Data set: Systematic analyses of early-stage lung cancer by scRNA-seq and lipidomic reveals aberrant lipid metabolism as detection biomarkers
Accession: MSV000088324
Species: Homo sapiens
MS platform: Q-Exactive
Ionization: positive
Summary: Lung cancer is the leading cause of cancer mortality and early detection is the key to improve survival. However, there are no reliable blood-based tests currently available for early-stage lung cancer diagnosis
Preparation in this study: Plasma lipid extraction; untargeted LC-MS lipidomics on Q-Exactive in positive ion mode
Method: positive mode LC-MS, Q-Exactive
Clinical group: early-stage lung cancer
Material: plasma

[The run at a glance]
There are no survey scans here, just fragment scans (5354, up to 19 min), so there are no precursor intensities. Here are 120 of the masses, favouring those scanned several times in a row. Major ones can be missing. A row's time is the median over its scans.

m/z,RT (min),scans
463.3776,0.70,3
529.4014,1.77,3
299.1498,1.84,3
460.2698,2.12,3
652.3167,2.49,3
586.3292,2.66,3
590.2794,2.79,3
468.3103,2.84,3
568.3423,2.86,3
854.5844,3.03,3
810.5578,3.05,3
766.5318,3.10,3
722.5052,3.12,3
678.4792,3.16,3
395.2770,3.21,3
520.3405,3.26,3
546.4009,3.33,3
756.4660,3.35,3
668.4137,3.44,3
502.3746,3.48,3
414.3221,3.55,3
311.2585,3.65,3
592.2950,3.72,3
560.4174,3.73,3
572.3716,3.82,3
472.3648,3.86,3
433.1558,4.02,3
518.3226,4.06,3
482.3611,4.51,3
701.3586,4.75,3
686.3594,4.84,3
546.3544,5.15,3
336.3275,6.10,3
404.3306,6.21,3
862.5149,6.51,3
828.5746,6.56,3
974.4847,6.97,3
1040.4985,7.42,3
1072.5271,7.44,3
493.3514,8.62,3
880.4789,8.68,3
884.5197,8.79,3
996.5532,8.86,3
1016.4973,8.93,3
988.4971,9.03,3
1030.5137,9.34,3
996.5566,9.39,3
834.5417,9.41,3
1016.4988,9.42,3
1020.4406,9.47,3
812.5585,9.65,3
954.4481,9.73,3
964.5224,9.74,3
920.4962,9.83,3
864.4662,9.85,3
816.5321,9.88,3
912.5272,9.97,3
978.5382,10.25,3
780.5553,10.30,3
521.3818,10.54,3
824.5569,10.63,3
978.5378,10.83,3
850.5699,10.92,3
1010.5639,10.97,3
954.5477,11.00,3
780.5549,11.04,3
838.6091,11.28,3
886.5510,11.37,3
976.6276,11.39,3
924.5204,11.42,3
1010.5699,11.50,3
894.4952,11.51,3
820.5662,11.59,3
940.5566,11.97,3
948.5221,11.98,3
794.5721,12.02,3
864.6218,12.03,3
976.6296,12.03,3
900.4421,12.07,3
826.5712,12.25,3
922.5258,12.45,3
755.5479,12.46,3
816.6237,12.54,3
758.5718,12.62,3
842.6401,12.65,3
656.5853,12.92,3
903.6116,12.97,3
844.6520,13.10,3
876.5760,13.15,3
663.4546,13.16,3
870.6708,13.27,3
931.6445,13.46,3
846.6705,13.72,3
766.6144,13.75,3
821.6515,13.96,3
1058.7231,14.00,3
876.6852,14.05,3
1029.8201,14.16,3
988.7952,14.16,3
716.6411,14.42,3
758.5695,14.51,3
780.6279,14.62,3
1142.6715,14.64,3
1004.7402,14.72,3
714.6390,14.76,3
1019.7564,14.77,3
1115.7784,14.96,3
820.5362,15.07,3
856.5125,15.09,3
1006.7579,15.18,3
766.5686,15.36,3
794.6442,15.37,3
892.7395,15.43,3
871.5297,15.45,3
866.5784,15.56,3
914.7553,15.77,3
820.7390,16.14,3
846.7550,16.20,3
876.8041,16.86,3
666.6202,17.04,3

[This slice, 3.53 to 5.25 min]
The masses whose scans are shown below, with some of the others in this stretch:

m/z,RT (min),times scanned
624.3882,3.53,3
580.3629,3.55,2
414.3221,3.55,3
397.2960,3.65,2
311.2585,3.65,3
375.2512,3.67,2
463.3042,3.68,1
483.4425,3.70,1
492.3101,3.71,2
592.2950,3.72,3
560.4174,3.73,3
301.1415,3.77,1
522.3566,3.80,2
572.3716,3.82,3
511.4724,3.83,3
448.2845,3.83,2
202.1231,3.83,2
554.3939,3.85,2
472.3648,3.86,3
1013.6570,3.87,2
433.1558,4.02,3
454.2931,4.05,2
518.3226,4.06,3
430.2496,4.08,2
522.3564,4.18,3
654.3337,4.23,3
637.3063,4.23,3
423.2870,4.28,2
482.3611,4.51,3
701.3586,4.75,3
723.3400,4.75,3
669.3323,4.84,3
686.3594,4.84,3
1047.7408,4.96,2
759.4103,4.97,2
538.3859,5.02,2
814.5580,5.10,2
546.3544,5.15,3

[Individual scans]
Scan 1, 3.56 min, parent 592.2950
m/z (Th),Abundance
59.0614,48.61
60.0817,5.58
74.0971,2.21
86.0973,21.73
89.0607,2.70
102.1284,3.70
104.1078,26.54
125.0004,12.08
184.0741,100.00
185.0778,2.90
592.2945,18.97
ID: Low-mass fragments fit 104.1078 C5H14NO+, 86.0973 C5H12N+, 60.0817 C3H10N+, 59.0614 C2H7N2+.

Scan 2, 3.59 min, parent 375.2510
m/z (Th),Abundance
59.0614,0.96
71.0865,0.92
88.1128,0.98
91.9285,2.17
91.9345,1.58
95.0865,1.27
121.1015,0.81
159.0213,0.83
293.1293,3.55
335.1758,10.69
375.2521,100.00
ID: The ion is C21H36NaO4+. Another ion of the same compound would help confirm this.

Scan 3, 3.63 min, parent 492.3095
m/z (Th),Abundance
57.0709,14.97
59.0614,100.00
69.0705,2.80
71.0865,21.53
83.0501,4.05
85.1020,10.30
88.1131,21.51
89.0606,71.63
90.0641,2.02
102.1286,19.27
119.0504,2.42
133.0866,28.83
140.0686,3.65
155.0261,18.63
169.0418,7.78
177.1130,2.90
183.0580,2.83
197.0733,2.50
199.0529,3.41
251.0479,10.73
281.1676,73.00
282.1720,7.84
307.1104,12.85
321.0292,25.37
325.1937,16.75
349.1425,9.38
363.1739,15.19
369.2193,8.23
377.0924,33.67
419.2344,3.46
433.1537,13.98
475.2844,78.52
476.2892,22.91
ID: Mass differences fit NH3 to 475.2844. Best ion formula, uncertain: C25H47ClNO6+.

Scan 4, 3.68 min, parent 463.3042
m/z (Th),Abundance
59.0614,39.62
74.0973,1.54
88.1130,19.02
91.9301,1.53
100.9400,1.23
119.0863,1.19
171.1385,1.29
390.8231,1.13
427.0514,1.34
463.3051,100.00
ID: The ion is C25H44NaO6+. Another ion of the same compound would help confirm this.

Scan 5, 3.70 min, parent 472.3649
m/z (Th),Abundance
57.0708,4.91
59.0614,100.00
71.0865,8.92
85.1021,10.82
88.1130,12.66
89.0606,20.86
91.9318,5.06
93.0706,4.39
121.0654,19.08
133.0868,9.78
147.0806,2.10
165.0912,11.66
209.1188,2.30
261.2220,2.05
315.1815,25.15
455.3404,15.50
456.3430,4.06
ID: Mass differences fit NH3 to 455.3404. Fragments: 455.3404 C26H47O6+, 315.1815 C16H27O6+, 165.0912 C10H13O2+, 121.0654 C8H9O+. C26H50NO6+; most likely C26H46O6 as [M+NH4]+. No structure assigned. Estimated probability 0.74.

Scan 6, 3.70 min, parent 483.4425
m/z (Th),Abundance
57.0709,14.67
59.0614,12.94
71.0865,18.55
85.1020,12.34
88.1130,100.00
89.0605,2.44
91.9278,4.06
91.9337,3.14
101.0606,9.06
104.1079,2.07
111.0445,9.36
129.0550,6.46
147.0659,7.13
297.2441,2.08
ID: The ion is C30H59O4+. This scan alone may not settle the call. Much of the strong signal is not assigned to this ion.

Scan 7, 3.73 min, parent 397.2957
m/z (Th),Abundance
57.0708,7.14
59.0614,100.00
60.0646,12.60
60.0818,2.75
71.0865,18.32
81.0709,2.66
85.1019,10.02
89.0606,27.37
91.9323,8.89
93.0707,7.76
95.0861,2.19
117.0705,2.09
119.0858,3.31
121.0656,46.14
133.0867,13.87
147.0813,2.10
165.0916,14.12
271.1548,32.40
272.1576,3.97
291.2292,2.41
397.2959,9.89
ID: The ion is C23H41O5+. Estimated probability 1.00.

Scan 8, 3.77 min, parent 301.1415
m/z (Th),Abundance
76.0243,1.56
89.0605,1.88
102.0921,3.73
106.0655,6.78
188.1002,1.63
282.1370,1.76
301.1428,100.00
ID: Low-mass fragments fit 106.0655 C7H8N+, 89.0605 C4H9O2+.

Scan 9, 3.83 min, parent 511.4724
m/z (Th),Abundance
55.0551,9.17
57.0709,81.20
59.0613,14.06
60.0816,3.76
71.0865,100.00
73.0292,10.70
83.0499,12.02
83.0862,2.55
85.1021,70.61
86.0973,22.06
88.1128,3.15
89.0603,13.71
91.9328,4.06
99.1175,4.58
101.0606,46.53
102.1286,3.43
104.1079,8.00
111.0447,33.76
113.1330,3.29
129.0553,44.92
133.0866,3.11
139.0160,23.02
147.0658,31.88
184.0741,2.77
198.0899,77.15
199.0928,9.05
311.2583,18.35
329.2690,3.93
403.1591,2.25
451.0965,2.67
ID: Low-mass fragments fit 86.0973 C5H12N+, 85.1021 C6H13+, 71.0865 C5H11+, 59.0613 C2H7N2+, 57.0709 C4H9+.

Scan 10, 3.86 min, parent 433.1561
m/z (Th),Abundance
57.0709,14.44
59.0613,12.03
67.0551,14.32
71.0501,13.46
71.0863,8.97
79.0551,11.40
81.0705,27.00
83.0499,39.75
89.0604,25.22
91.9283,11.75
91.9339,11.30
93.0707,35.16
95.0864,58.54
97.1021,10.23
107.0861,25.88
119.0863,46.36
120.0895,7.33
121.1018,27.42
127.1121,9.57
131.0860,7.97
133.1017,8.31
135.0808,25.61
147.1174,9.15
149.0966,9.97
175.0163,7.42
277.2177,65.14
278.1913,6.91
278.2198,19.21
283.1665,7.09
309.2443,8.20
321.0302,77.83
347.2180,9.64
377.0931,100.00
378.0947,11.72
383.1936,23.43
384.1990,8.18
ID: Mass differences fit C4H8 to 377.0931. Low-mass fragments fit 121.1018 C9H13+, 119.0863 C9H11+, 95.0864 C7H11+, 93.0707 C7H9+, 81.0705 C6H9+.

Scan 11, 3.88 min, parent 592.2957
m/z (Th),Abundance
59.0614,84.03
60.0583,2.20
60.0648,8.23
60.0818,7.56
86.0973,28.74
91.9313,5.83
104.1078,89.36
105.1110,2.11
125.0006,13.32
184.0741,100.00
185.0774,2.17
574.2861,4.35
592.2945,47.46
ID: Low-mass fragments fit 104.1078 C5H14NO+, 86.0973 C5H12N+, 60.0818 C3H10N+, 59.0614 C2H7N2+.

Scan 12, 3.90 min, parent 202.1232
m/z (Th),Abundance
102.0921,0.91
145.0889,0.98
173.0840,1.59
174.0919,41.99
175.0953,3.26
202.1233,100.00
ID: Mass differences fit C2H4 to 174.0919. [M+H]+ of C13H15NO; best candidate, uncertain: 6-ethoxy-2,4-dimethylquinoline, CCOc1ccc2nc(C)cc(C)c2c1. Estimated probability 0.67. Class: Quinolines and derivatives.
Possible structures for C13H15NO [M+H]+ (probability):
- 6-ethoxy-2,4-dimethylquinoline, CCOc1ccc2nc(C)cc(C)c2c1 67%
- other 33%

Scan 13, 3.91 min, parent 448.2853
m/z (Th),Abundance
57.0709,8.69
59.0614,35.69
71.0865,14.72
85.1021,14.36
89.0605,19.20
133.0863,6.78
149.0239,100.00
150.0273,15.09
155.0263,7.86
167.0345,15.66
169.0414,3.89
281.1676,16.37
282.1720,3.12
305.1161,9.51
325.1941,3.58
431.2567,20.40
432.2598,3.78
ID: Low-mass fragments fit 89.0605 C4H9O2+, 85.1021 C6H13+, 71.0865 C5H11+, 59.0614 C2H7N2+, 57.0709 C4H9+.

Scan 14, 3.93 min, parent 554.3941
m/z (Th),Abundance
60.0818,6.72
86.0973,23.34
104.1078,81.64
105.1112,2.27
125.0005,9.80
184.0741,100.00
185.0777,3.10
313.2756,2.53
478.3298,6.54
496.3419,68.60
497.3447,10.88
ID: C26H57N3O7P+; most likely C26H53N2O7P as [M+NH4]+. No structure assigned. Estimated probability 0.72.

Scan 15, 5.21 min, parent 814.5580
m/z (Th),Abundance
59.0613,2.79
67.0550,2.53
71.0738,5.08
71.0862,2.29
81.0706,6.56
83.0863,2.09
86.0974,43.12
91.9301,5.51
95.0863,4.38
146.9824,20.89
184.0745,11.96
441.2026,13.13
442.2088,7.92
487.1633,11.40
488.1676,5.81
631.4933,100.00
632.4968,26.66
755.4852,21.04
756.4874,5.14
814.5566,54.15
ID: Mass differences fit C3H9N to 755.4852. Probably PC 34:1;O2, C42H82NO10P, as [M+Na]+. Estimated probability 0.78.

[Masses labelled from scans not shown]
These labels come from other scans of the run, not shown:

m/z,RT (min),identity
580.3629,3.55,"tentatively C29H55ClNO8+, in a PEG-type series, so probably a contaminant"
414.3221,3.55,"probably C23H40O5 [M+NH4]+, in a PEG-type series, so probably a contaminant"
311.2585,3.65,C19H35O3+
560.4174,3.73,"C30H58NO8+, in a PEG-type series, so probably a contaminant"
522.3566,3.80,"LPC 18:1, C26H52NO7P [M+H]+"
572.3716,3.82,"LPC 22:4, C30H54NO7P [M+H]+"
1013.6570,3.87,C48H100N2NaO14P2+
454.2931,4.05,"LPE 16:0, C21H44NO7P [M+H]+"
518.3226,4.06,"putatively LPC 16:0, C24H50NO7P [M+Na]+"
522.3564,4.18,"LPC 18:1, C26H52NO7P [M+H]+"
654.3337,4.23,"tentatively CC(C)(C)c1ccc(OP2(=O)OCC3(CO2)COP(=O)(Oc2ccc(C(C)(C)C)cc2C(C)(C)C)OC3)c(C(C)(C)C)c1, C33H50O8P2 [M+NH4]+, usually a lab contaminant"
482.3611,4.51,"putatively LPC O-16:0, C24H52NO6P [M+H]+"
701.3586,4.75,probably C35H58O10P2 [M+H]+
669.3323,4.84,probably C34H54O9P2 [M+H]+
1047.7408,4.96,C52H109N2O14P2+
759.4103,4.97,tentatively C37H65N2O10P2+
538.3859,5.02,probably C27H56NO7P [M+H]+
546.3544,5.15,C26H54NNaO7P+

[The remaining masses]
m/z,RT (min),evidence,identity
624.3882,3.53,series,"probably an ethoxylated polymer, in a series with steps of C2H4O"
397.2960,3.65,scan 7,C23H41O5+
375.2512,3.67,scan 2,probably C21H36NaO4+
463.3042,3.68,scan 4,probably C25H44NaO6+
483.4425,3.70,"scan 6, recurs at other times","probably C30H59O4+ (the spectrum may be mixed) (perhaps background, or a peak's tail)"
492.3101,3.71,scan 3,"tentatively C25H47ClNO6+, in a PEG-type series, so probably a contaminant"
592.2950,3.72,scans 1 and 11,unknown
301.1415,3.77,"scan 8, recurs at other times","unknown (perhaps background, or a peak's tail)"
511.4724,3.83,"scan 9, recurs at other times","unknown (perhaps background, or a peak's tail)"
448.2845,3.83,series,"probably an ethoxylated polymer, in a series with steps of C2H4O"
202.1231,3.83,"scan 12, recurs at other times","tentatively 6-ethoxy-2,4-dimethylquinoline, C13H15NO [M+H]+ (perhaps background, or a peak's tail)"
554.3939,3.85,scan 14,probably C26H53N2O7P [M+NH4]+
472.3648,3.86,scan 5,"probably C26H46O6 [M+NH4]+, in a PEG-type series, so probably a contaminant"
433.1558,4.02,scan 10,unknown
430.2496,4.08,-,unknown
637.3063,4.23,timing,"probably [M+H]+ of the molecule that gives 654.3337 (C33H50O8P2), usually a lab contaminant"
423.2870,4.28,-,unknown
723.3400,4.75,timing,probably [M+Na]+ of the molecule that gives 701.3586 (C35H58O10P2)
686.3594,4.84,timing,probably [M+NH4]+ of the molecule that gives 669.3323 (C34H54O9P2)
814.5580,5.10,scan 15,"likely PC 34:1;O2, C42H82NO10P [M+Na]+"

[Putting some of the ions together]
- At 4.23 min, 2 masses probably come from one molecule, tentatively CC(C)(C)c1ccc(OP2(=O)OCC3(CO2)COP(=O)(Oc2ccc(C(C)(C)C)cc2C(C)(C)C)OC3)c(C(C)(C)C)c1 (C33H50O8P2), usually a lab contaminant: 654.3337 [M+NH4]+ and 637.3063 [M+H]+.
- At 4.75 min, 2 masses probably come from one molecule, C35H58O10P2: 701.3586 [M+H]+ and 723.3400 [M+Na]+.
- At 4.84 min, 2 masses probably come from one molecule, C34H54O9P2: 669.3323 [M+H]+ and 686.3594 [M+NH4]+.